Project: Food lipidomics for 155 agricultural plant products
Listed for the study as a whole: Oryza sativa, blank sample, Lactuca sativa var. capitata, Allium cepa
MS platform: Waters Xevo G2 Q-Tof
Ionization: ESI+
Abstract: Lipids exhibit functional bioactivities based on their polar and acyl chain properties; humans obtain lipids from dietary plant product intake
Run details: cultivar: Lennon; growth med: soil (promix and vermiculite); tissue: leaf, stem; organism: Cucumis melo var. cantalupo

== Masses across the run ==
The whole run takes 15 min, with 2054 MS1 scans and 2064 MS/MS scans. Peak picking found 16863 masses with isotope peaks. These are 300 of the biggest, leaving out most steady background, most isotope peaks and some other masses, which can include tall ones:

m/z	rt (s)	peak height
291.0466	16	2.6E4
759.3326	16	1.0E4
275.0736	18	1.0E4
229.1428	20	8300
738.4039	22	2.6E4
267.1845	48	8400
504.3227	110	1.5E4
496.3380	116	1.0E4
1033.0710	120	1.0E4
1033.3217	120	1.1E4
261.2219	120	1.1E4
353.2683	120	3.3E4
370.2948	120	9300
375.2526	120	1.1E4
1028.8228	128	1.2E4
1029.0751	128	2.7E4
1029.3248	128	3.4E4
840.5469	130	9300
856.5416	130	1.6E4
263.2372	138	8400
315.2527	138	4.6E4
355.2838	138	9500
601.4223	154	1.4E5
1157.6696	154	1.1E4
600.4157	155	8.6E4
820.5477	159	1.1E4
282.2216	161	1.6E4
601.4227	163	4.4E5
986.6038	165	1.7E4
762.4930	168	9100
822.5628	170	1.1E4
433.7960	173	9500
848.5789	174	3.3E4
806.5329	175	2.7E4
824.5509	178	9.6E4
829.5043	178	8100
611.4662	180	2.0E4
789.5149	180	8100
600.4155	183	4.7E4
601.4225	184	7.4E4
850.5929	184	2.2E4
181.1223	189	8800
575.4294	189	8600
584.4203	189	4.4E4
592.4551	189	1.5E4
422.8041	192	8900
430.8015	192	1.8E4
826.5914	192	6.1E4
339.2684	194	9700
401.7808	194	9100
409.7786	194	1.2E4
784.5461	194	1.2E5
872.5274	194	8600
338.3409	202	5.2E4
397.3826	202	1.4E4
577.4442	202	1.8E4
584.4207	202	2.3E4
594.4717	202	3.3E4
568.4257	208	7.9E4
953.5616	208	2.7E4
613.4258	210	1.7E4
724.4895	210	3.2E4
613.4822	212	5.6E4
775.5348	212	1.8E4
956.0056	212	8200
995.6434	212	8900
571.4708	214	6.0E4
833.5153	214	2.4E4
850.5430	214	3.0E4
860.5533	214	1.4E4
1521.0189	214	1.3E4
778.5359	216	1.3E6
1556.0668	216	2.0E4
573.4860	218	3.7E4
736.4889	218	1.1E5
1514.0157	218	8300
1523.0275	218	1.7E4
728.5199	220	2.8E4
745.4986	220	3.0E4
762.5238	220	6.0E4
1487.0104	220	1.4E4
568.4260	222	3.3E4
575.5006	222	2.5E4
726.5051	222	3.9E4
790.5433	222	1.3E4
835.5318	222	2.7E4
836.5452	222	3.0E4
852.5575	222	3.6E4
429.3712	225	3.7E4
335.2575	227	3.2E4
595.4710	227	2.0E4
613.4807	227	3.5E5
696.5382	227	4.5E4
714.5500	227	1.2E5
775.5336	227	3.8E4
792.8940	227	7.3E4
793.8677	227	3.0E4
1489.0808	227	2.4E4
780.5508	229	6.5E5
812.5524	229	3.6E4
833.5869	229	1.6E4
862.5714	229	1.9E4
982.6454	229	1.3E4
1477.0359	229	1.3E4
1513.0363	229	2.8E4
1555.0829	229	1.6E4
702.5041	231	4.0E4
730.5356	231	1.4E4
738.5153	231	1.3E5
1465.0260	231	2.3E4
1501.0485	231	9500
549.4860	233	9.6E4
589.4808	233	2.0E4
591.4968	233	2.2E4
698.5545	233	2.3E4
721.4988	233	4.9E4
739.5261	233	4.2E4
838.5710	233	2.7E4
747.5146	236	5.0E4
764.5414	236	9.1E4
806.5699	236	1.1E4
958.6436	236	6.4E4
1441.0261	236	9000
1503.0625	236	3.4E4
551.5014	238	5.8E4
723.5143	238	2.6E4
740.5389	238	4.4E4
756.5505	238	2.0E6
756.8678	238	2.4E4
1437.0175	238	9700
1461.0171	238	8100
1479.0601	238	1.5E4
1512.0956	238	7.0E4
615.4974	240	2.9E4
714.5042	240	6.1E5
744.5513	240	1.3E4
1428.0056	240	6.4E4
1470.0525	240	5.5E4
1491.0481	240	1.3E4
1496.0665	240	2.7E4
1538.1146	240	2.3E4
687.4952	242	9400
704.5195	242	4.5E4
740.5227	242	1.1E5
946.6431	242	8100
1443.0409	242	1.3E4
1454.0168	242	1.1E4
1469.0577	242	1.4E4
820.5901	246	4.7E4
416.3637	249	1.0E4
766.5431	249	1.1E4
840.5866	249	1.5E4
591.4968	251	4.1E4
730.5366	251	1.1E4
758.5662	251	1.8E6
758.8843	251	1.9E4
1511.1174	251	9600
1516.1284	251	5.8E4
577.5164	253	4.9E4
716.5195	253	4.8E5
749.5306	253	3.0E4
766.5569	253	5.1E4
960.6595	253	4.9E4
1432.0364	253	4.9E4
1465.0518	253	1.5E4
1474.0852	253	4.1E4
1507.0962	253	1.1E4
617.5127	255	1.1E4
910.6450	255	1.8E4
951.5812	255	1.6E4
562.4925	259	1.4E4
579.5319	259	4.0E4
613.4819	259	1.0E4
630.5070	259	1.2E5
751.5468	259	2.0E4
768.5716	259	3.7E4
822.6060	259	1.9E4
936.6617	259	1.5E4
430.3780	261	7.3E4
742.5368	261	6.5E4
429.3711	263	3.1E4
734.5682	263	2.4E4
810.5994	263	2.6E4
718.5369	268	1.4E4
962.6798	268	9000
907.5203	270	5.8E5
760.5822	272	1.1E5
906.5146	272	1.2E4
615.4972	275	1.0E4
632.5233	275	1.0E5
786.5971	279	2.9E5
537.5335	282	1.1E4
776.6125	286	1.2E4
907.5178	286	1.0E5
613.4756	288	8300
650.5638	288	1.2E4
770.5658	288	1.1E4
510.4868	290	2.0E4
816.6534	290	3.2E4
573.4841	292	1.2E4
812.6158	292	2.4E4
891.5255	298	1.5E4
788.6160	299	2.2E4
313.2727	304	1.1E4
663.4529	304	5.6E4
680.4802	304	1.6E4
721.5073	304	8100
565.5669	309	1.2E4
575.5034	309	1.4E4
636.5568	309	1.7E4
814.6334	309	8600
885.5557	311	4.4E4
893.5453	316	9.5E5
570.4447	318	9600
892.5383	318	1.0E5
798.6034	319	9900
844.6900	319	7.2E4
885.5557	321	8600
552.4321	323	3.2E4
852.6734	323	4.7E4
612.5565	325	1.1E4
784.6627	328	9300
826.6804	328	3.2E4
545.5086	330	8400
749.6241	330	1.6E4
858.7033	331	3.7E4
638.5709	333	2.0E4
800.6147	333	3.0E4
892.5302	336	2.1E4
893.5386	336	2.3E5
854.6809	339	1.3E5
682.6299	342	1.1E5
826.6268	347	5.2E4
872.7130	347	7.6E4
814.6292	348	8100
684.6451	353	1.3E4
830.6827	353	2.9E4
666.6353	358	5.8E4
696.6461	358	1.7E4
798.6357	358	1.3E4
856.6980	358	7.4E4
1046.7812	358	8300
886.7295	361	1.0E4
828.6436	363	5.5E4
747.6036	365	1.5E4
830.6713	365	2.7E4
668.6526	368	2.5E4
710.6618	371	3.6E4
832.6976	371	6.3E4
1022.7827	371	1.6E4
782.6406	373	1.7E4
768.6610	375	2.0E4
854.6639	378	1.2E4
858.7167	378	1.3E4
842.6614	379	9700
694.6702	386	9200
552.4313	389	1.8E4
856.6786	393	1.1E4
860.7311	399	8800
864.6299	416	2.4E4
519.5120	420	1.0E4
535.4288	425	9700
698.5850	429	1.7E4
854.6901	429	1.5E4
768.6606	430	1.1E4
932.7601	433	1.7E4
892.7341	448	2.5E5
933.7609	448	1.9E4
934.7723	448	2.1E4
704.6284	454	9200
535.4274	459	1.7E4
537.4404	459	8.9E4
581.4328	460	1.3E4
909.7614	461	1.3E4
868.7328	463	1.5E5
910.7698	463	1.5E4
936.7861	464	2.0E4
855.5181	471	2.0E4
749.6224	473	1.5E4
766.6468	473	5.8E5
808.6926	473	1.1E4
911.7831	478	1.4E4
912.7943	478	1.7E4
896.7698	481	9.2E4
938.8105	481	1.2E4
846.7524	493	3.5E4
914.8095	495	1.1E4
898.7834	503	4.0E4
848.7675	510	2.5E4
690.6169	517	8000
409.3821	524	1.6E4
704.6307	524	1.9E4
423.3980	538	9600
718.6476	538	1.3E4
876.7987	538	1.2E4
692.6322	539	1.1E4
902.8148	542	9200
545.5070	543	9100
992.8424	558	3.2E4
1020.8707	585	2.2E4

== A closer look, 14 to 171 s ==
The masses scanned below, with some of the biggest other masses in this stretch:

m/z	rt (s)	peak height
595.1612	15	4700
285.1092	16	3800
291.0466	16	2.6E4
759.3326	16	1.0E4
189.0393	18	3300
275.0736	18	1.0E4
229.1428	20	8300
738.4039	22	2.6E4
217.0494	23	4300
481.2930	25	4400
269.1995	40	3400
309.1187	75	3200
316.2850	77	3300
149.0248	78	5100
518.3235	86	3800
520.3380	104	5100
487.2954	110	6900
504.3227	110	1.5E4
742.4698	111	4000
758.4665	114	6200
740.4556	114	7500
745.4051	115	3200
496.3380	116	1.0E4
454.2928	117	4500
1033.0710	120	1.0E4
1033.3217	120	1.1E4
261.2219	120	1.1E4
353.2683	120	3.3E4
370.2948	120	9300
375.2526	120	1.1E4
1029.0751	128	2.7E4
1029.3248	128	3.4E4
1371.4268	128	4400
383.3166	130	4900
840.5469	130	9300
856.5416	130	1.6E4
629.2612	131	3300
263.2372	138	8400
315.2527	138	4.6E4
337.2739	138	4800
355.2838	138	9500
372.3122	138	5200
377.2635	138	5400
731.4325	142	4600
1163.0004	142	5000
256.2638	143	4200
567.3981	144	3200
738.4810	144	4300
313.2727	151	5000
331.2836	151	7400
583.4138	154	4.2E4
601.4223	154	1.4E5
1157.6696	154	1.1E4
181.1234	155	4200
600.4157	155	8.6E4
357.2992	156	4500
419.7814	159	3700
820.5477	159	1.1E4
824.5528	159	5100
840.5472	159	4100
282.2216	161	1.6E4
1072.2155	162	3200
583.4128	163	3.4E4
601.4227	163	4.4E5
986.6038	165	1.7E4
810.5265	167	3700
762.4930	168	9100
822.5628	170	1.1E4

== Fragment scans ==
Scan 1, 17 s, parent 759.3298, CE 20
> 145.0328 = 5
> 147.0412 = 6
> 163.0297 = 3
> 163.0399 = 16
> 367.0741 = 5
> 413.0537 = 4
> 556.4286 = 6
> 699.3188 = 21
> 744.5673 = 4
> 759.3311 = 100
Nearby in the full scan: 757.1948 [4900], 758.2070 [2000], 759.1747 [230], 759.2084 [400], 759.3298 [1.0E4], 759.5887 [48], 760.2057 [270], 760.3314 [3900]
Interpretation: [M+K]+ of C38H56O13; probably Cucurbitacin B 2-O-beta-D-glucoside, CC(=O)OC(C)(C)C=CC(=O)C(C)(O)C1C(O)CC2(C)C3CC=C4C(CC(OC5OC(CO)C(O)C(O)C5O)C(=O)C4(C)C)C3(C)C(=O)CC12C or a near isomer. Estimated probability 0.74. Likely class: Steroids and steroid derivatives. This ion alone may not settle the call.
Peaks:
- 163.0399 C9H7O3+
- 413.0537 C20H13O10+
- 699.3188 C36H52KO11+ loss of C2H4O2
- 759.3311 precursor

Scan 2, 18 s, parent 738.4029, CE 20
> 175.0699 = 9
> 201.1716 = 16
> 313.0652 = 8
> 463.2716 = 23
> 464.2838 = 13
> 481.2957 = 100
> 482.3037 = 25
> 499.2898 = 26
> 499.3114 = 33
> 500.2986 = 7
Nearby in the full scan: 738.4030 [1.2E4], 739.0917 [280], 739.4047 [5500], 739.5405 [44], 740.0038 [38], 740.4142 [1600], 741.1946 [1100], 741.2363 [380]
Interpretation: [M+NH4]+ of C38H56O13; probably Cucurbitacin B 2-O-beta-D-glucoside, CC(=O)OC(C)(C)C=CC(=O)C(C)(O)C1C(O)CC2(C)C3CC=C4C(CC(OC5OC(CO)C(O)C(O)C5O)C(=O)C4(C)C)C3(C)C(=O)CC12C or a near isomer. Estimated probability 0.81. Likely class: Steroids and steroid derivatives.
Candidates for C38H56O13 [M+NH4]+, with the chance of each:
- 39% Cucurbitacin B 2-O-beta-D-glucoside, CC(=O)OC(C)(C)C=CC(=O)C(C)(O)C1C(O)CC2(C)C3CC=C4C(CC(OC5OC(CO)C(O)C(O)C5O)C(=O)C4(C)C)C3(C)C(=O)CC12C
- 6% CC(=O)OC(C)(C)C=CC(=O)C(C)(O)C1C(OC2OC(CO)C(O)C(O)C2O)CC2(C)C3CC=C4C(CC(O)C(=O)C4(C)C)C3(C)C(=O)CC12C
- 55% something else
Peaks:
- 463.2716 C26H39O7+
- 464.2838 C22H42NO9+
- 481.2957 C30H41O5+
- 499.2898 C26H43O9+
- 499.3114 C23H47O11+
- 500.2986 C29H42NO6+

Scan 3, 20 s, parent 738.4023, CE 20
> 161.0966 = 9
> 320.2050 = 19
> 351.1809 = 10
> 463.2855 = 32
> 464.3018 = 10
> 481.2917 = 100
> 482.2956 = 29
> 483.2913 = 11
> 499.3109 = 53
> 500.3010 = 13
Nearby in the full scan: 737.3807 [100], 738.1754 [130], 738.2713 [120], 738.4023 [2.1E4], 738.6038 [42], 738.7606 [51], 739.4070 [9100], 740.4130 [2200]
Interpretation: [M+NH4]+ of C38H56O13; probably Cucurbitacin B 2-O-beta-D-glucoside, CC(=O)OC(C)(C)C=CC(=O)C(C)(O)C1C(O)CC2(C)C3CC=C4C(CC(OC5OC(CO)C(O)C(O)C5O)C(=O)C4(C)C)C3(C)C(=O)CC12C or a near isomer. Estimated probability 0.82. Likely class: Steroids and steroid derivatives.
Candidates for C38H56O13 [M+NH4]+, with the chance of each:
- 47% Cucurbitacin B 2-O-beta-D-glucoside, CC(=O)OC(C)(C)C=CC(=O)C(C)(O)C1C(O)CC2(C)C3CC=C4C(CC(OC5OC(CO)C(O)C(O)C5O)C(=O)C4(C)C)C3(C)C(=O)CC12C
- 4% CC(=O)OC(C)(C)C=CC(=O)C(C)(O)C1C(OC2OC(CO)C(O)C(O)C2O)CC2(C)C3CC=C4C(CC(O)C(=O)C4(C)C)C3(C)C(=O)CC12C
- 49% something else
Peaks:
- 161.0966 C11H13O+
- 320.2050 C15H30NO6+
- 351.1809 C19H27O6+
- 464.3018 C26H42NO6+
- 481.2917 C30H41O5+
- 483.2913 C26H43O8+
- 499.3109 C23H47O11+
- 500.3010 C29H42NO6+

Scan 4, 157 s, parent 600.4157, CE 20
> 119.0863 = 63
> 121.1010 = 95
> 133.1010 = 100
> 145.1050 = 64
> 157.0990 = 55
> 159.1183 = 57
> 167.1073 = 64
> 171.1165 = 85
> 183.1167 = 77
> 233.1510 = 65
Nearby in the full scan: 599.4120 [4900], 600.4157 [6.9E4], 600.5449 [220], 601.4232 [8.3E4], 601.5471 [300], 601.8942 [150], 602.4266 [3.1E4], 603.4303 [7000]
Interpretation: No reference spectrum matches. No formula scored well. By mass alone: 133.1010 C10H13+, 119.0863 C9H11+.

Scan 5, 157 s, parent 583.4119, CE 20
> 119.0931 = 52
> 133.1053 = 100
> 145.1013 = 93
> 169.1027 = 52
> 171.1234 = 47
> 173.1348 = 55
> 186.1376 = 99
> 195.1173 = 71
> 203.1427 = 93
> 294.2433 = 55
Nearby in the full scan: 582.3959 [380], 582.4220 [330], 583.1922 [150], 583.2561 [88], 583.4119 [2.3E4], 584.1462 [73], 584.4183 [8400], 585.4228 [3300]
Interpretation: The ion is C40H55O3+. This ion alone may not settle the call. Some main peaks are unassigned, so the spectrum may be mixed.

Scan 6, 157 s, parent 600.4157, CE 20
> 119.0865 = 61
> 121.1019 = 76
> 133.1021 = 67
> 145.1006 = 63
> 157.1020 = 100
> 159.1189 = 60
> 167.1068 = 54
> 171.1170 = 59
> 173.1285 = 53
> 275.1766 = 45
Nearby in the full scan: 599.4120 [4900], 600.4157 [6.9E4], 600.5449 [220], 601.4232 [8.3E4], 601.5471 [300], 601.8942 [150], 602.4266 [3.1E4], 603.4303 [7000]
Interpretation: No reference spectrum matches. No formula scored well. By mass alone: 171.1170 C13H15+, 157.1020 C12H13+, 133.1021 C10H13+, 119.0865 C9H11+.

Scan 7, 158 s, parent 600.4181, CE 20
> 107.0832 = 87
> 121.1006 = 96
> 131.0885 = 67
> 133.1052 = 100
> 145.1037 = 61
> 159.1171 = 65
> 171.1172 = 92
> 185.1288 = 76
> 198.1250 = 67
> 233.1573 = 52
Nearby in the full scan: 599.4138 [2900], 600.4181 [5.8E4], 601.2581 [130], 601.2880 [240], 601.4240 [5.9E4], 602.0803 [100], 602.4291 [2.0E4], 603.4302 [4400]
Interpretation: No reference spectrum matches. No formula scored well. By mass alone: 171.1172 C13H15+, 159.1171 C12H15+.

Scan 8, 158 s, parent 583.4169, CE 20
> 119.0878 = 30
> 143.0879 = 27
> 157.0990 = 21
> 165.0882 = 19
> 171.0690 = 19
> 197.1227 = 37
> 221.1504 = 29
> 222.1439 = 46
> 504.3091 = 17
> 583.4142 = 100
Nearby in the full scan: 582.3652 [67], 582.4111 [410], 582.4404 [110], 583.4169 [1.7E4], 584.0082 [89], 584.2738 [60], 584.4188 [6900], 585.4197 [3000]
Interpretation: Ion formula probably C40H55O3+. This ion alone may not settle the call. Some main peaks are unassigned, so the spectrum may be mixed.

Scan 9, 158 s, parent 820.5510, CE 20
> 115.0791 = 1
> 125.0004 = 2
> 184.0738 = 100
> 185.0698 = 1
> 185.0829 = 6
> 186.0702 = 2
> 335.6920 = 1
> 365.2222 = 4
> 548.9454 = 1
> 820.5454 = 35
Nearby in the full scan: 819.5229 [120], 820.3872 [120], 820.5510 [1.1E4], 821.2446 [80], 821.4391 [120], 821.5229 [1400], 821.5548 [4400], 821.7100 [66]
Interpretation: Likely the lipid PC 38:7;O (C46H78NO9P, [M+H]+). Estimated probability 0.87.
Peaks:
- 184.0738 C5H15NO4P+
- 365.2222 C21H34O3P+
- 820.5454 precursor

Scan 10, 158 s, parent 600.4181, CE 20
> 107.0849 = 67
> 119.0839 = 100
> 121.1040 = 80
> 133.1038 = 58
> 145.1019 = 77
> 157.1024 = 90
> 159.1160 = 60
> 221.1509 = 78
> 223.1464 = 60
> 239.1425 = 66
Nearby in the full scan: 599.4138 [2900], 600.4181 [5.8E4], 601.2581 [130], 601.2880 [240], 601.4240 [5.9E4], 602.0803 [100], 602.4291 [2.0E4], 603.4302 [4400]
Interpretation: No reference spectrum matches. No formula scored well. By mass alone: 157.1024 C12H13+, 145.1019 C11H13+.

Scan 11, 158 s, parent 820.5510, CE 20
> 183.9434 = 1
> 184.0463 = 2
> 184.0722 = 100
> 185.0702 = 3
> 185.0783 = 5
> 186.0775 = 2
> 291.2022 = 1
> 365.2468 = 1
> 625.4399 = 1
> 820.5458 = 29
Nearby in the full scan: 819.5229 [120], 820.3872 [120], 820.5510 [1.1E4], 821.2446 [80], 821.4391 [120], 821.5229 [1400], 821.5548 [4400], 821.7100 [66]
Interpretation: Likely the lipid PC 38:7;O (C46H78NO9P, [M+H]+). Estimated probability 0.84.
Peaks:
- 184.0722 C5H15NO4P+
- 820.5458 precursor

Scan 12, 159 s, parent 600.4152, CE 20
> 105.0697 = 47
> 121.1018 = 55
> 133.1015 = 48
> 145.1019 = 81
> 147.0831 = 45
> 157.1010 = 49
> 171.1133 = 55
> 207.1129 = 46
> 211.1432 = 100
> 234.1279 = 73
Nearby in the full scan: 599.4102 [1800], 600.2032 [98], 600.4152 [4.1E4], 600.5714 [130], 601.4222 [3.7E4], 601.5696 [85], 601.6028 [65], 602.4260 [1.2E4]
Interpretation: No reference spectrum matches. No formula scored well. By mass alone: 157.1010 C12H13+, 145.1019 C11H13+, 133.1015 C10H13+, 105.0697 C8H9+.

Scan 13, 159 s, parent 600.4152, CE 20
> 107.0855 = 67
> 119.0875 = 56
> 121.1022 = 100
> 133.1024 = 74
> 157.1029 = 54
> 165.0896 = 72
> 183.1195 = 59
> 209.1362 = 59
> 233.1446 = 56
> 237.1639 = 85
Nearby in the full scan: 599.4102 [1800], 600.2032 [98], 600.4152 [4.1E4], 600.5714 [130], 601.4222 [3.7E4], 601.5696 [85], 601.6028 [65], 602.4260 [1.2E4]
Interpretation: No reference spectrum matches. No formula scored well. By mass alone: 133.1024 C10H13+, 107.0855 C8H11+.

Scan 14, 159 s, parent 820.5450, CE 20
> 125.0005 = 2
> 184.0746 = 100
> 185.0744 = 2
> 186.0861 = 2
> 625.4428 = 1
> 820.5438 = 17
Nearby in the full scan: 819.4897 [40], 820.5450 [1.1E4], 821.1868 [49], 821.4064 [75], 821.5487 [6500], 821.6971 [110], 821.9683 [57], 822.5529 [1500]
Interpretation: Likely the lipid PC 38:7;O (C46H78NO9P, [M+H]+). Estimated probability 0.89.

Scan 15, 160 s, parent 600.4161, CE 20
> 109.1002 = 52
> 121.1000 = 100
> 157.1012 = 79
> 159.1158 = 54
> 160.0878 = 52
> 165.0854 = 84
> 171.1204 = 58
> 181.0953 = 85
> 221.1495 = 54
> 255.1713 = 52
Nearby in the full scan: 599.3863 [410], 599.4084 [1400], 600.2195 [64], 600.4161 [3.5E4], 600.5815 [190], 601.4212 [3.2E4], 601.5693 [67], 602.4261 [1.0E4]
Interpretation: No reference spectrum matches. No formula scored well. By mass alone: 157.1012 C12H13+.

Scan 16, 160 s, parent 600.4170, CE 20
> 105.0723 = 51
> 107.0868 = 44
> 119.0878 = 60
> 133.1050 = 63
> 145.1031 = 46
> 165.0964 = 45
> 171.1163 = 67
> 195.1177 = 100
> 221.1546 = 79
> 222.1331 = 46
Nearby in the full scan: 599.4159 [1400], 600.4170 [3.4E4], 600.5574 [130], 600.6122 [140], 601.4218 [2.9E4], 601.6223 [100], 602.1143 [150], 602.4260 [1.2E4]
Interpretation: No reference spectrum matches. No formula scored well. By mass alone: 107.0868 C8H11+.

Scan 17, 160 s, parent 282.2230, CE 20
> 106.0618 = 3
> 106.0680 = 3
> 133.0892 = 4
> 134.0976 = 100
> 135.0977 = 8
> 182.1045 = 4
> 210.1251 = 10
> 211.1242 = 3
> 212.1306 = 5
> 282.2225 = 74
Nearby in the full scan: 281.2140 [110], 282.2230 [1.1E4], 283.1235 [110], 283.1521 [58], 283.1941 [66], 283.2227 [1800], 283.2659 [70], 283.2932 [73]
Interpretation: [M+H]+ of C20H27N; probably DBDPA, CC(C)(C)c1ccc(Nc2ccc(C(C)(C)C)cc2)cc1 or a near isomer. Estimated probability 0.71. Likely class: Benzene and substituted derivatives. This scan alone may not settle the call.
Candidates for C20H27N [M+H]+, with the chance of each:
- 42% DBDPA, CC(C)(C)c1ccc(Nc2ccc(C(C)(C)C)cc2)cc1
- 20% N-phenyl-4-(2,4,4-trimethylpentan-2-yl)aniline, CC(C)(C)CC(C)(C)c1ccc(Nc2ccccc2)cc1
- 38% something else
Peaks:
- 134.0976 C9H12N+
- 282.2225 precursor

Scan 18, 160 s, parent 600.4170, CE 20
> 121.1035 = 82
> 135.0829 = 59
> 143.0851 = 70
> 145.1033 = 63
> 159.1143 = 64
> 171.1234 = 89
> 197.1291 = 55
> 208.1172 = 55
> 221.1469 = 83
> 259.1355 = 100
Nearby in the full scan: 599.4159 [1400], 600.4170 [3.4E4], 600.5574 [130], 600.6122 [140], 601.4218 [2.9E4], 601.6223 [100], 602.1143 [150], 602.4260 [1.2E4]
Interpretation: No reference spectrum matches. No formula scored well.

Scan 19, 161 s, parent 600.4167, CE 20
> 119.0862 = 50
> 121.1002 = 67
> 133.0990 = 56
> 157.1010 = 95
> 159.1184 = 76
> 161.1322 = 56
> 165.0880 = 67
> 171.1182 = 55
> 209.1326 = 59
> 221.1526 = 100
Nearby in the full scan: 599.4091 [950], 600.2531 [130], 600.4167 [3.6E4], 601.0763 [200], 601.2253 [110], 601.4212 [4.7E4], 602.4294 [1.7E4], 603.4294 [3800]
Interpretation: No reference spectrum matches. No formula scored well. By mass alone: 157.1010 C12H13+, 119.0862 C9H11+.

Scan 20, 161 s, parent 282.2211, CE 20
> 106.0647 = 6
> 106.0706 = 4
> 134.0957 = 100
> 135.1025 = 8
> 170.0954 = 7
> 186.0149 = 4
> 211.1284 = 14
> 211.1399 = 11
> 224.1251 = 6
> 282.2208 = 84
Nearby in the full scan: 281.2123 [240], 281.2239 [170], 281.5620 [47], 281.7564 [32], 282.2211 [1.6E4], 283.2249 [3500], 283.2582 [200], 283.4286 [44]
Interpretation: [M+H]+ of C20H27N; probably DBDPA, CC(C)(C)c1ccc(Nc2ccc(C(C)(C)C)cc2)cc1 or a near isomer. Estimated probability 0.71. Likely class: Benzene and substituted derivatives. This scan alone may not settle the call.
Candidates for C20H27N [M+H]+, with the chance of each:
- 42% DBDPA, CC(C)(C)c1ccc(Nc2ccc(C(C)(C)C)cc2)cc1
- 20% N-phenyl-4-(2,4,4-trimethylpentan-2-yl)aniline, CC(C)(C)CC(C)(C)c1ccc(Nc2ccccc2)cc1
- 38% something else
Peaks:
- 106.0647 C7H8N+
- 134.0957 C9H12N+
- 170.0954 C12H12N+
- 282.2208 precursor

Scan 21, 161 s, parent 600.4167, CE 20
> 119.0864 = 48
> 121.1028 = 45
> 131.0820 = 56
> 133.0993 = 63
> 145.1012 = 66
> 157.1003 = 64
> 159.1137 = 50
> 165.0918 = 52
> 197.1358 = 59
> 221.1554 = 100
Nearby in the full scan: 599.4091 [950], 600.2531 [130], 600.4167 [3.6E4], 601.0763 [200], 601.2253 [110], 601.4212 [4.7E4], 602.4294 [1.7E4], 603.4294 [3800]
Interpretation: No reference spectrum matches. No formula scored well. By mass alone: 145.1012 C11H13+, 119.0864 C9H11+.

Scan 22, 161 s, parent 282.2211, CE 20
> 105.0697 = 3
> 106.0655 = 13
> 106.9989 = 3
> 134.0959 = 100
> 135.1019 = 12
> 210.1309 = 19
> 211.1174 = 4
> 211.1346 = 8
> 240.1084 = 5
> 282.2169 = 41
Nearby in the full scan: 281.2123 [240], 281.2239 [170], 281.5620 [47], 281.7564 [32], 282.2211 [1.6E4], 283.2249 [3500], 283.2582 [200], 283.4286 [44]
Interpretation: Ion formula probably C20H28N+. This scan alone may not settle the call. Estimated probability 0.85.
Candidates for C20H27N [M+H]+, with the chance of each:
- 28% N-phenyl-4-(2,4,4-trimethylpentan-2-yl)aniline, CC(C)(C)CC(C)(C)c1ccc(Nc2ccccc2)cc1
- 8% DBDPA, CC(C)(C)c1ccc(Nc2ccc(C(C)(C)C)cc2)cc1
- 64% something else
Peaks:
- 106.0655 C7H8N+
- 134.0959 C9H12N+

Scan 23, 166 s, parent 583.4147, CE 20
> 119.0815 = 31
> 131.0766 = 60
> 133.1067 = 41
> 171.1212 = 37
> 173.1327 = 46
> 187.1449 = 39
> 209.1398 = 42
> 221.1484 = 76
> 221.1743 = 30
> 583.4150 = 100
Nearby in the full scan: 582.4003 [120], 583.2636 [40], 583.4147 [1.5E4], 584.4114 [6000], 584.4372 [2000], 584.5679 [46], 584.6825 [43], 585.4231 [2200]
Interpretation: The ion is C40H55O3+. This ion alone may not settle the call. Some main peaks are unassigned, so the spectrum may be mixed.

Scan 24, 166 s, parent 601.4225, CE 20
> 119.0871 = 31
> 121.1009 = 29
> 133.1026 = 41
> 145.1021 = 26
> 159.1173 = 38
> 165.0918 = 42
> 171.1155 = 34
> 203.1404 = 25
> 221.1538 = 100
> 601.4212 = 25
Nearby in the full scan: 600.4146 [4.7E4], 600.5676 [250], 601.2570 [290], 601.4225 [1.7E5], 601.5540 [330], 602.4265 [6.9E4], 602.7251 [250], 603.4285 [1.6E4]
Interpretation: The ion is C40H57O4+. Estimated probability 1.00.
Peaks:
- 145.1021 C11H13+
- 159.1173 C12H15+
- 165.0918 C10H13O2+
- 171.1155 C13H15+
- 221.1538 C14H21O2+
- 601.4212 precursor

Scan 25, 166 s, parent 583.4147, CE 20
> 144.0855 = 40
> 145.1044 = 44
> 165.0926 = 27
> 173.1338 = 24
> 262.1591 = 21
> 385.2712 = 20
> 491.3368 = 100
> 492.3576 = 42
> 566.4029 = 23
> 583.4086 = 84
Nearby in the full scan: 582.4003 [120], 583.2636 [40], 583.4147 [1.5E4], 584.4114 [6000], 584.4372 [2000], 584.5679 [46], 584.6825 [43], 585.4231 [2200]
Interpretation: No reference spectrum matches. No formula scored well.

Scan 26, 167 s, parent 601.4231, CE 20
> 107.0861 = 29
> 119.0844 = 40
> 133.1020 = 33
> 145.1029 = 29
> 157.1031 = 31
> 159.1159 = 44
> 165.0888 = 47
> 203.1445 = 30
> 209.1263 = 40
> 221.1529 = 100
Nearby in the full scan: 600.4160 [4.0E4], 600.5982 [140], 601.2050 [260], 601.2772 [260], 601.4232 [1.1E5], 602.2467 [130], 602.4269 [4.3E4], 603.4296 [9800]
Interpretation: The ion is C40H57O4+.

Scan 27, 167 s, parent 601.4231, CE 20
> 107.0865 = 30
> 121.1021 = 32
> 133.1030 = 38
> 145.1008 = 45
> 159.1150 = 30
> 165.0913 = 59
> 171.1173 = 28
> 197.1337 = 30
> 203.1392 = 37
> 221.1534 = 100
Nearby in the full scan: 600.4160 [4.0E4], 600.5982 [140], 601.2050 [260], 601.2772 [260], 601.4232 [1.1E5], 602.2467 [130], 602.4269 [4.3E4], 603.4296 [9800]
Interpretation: The ion is C40H57O4+. This scan alone may not settle the call. Estimated probability 0.97.
Peaks:
- 107.0865 C8H11+
- 145.1008 C11H13+
- 165.0913 C10H13O2+
- 171.1173 C13H15+
- 197.1337 C15H17+
- 221.1534 C14H21O2+

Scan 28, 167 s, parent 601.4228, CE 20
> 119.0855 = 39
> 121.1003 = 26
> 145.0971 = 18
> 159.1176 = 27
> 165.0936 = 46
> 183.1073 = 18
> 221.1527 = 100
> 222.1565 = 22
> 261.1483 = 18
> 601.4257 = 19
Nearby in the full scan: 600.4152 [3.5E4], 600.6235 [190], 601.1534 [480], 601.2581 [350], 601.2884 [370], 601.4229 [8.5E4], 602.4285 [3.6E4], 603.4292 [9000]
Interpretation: The ion is C40H57O4+. Estimated probability 1.00. Likely class: Prenol lipids.
Peaks:
- 119.0855 C9H11+
- 159.1176 C12H15+
- 221.1527 C14H21O2+
- 261.1483 C16H21O3+
- 601.4257 precursor

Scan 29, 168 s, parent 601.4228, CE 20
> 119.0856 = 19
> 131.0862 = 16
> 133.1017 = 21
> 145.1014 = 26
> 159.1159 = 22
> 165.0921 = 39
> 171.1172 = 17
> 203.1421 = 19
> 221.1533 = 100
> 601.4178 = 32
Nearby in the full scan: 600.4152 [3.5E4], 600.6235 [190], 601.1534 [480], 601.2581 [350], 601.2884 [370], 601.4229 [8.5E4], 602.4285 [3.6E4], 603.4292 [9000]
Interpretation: The ion is C40H57O4+. Estimated probability 0.99. Likely class: Prenol lipids.
Peaks:
- 119.0856 C9H11+
- 131.0862 C10H11+
- 133.1017 C10H13+
- 145.1014 C11H13+
- 159.1159 C12H15+
- 165.0921 C10H13O2+
- 171.1172 C13H15+
- 203.1421 C14H19O+
- 221.1533 C14H21O2+

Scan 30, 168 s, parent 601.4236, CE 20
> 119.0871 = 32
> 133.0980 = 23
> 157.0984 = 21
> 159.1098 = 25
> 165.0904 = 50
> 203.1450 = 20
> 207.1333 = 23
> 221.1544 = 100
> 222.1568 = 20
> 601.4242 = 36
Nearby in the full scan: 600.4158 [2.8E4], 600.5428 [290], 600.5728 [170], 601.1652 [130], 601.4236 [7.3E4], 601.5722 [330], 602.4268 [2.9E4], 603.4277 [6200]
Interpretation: The ion is C40H57O4+. This scan alone may not settle the call.

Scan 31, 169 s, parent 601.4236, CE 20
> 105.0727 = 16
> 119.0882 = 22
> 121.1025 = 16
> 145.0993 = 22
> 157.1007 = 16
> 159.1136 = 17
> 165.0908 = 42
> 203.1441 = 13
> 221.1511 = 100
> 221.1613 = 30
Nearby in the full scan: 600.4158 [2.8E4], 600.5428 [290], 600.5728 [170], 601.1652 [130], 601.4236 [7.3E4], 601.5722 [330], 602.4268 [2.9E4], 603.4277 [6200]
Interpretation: The ion is C40H57O4+. This scan alone may not settle the call. Some main peaks are unassigned, so the spectrum may be mixed.

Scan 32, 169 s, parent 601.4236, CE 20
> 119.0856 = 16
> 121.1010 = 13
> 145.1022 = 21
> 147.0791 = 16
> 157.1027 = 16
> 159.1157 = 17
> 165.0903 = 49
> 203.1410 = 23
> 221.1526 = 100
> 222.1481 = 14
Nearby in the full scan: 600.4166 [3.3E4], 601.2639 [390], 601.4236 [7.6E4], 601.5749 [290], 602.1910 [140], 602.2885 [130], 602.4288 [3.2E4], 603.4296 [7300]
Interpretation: The ion is C40H57O4+. Estimated probability 1.00.
Peaks:
- 119.0856 C9H11+
- 145.1022 C11H13+
- 147.0791 C10H11O+
- 159.1157 C12H15+
- 165.0903 C10H13O2+
- 221.1526 C14H21O2+

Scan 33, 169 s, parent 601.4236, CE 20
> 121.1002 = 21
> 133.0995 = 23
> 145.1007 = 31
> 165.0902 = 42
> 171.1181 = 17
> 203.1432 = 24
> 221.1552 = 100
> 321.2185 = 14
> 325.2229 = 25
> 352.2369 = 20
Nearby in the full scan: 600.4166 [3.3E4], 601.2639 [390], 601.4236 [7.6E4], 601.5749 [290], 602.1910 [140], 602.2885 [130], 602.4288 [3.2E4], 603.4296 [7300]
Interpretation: The ion is C40H57O4+. Estimated probability 1.00.
Peaks:
- 145.1007 C11H13+
- 165.0902 C10H13O2+
- 171.1181 C13H15+
- 203.1432 C14H19O+
- 221.1552 C14H21O2+
- 321.2185 C23H29O+

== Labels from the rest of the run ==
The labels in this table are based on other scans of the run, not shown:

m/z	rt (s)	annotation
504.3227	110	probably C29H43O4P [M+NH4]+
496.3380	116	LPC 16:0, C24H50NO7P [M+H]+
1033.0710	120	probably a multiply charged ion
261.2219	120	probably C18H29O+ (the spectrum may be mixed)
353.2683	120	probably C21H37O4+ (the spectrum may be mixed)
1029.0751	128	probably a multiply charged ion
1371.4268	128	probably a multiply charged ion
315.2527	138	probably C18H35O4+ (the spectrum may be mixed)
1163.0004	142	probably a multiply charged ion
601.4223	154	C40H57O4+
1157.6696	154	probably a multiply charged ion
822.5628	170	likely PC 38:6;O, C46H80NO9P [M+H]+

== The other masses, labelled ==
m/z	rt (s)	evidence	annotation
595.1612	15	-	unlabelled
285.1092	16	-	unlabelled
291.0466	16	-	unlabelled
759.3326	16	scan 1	likely Cucurbitacin B 2-O-beta-D-glucoside or an isomer, C38H56O13 [M+K]+
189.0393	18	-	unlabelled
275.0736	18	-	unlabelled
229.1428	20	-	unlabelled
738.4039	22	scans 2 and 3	likely Cucurbitacin B 2-O-beta-D-glucoside or an isomer, C38H56O13 [M+NH4]+
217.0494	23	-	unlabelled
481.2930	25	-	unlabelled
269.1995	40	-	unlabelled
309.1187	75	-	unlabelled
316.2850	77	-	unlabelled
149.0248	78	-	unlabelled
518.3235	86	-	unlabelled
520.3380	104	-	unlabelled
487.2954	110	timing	probably [M+H]+ of the molecule that gives 504.3227 (C29H43O4P)
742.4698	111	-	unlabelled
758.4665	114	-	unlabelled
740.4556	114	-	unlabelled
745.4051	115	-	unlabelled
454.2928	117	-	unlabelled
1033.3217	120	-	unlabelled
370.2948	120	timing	probably [M+NH4]+ of the molecule that gives 353.2683 (C21H36O4)
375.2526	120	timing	probably [M+Na]+ of the molecule that gives 353.2683 (C21H36O4)
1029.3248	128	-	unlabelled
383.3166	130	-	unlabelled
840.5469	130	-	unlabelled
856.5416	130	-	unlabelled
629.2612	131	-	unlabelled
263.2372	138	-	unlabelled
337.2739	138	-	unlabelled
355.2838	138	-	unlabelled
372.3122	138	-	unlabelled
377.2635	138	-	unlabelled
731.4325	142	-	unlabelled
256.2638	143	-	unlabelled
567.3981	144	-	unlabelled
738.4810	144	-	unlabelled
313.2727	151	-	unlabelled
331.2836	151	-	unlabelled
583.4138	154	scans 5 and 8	probably C40H55O3+ (the spectrum may be mixed)
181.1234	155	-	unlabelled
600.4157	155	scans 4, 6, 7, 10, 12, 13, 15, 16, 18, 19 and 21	unlabelled
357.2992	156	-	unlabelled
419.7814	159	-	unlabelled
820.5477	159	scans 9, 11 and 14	likely PC 38:7;O, C46H78NO9P [M+H]+
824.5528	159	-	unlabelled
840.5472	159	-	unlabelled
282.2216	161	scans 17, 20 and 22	likely DBDPA or an isomer, C20H27N [M+H]+, usually a lab contaminant
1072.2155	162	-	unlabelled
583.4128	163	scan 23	probably C40H55O3+ (the spectrum may be mixed)
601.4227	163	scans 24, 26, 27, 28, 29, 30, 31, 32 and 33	C40H57O4+
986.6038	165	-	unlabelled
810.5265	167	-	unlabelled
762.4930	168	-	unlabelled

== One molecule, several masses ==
- At 110 s, 2 masses probably come from one molecule, C29H43O4P: 504.3227 [M+NH4]+ and 487.2954 [M+H]+.
- At 120 s, 3 masses probably come from one molecule, C21H36O4: 353.2683 [M+H]+, 375.2526 [M+Na]+ and 370.2948 [M+NH4]+.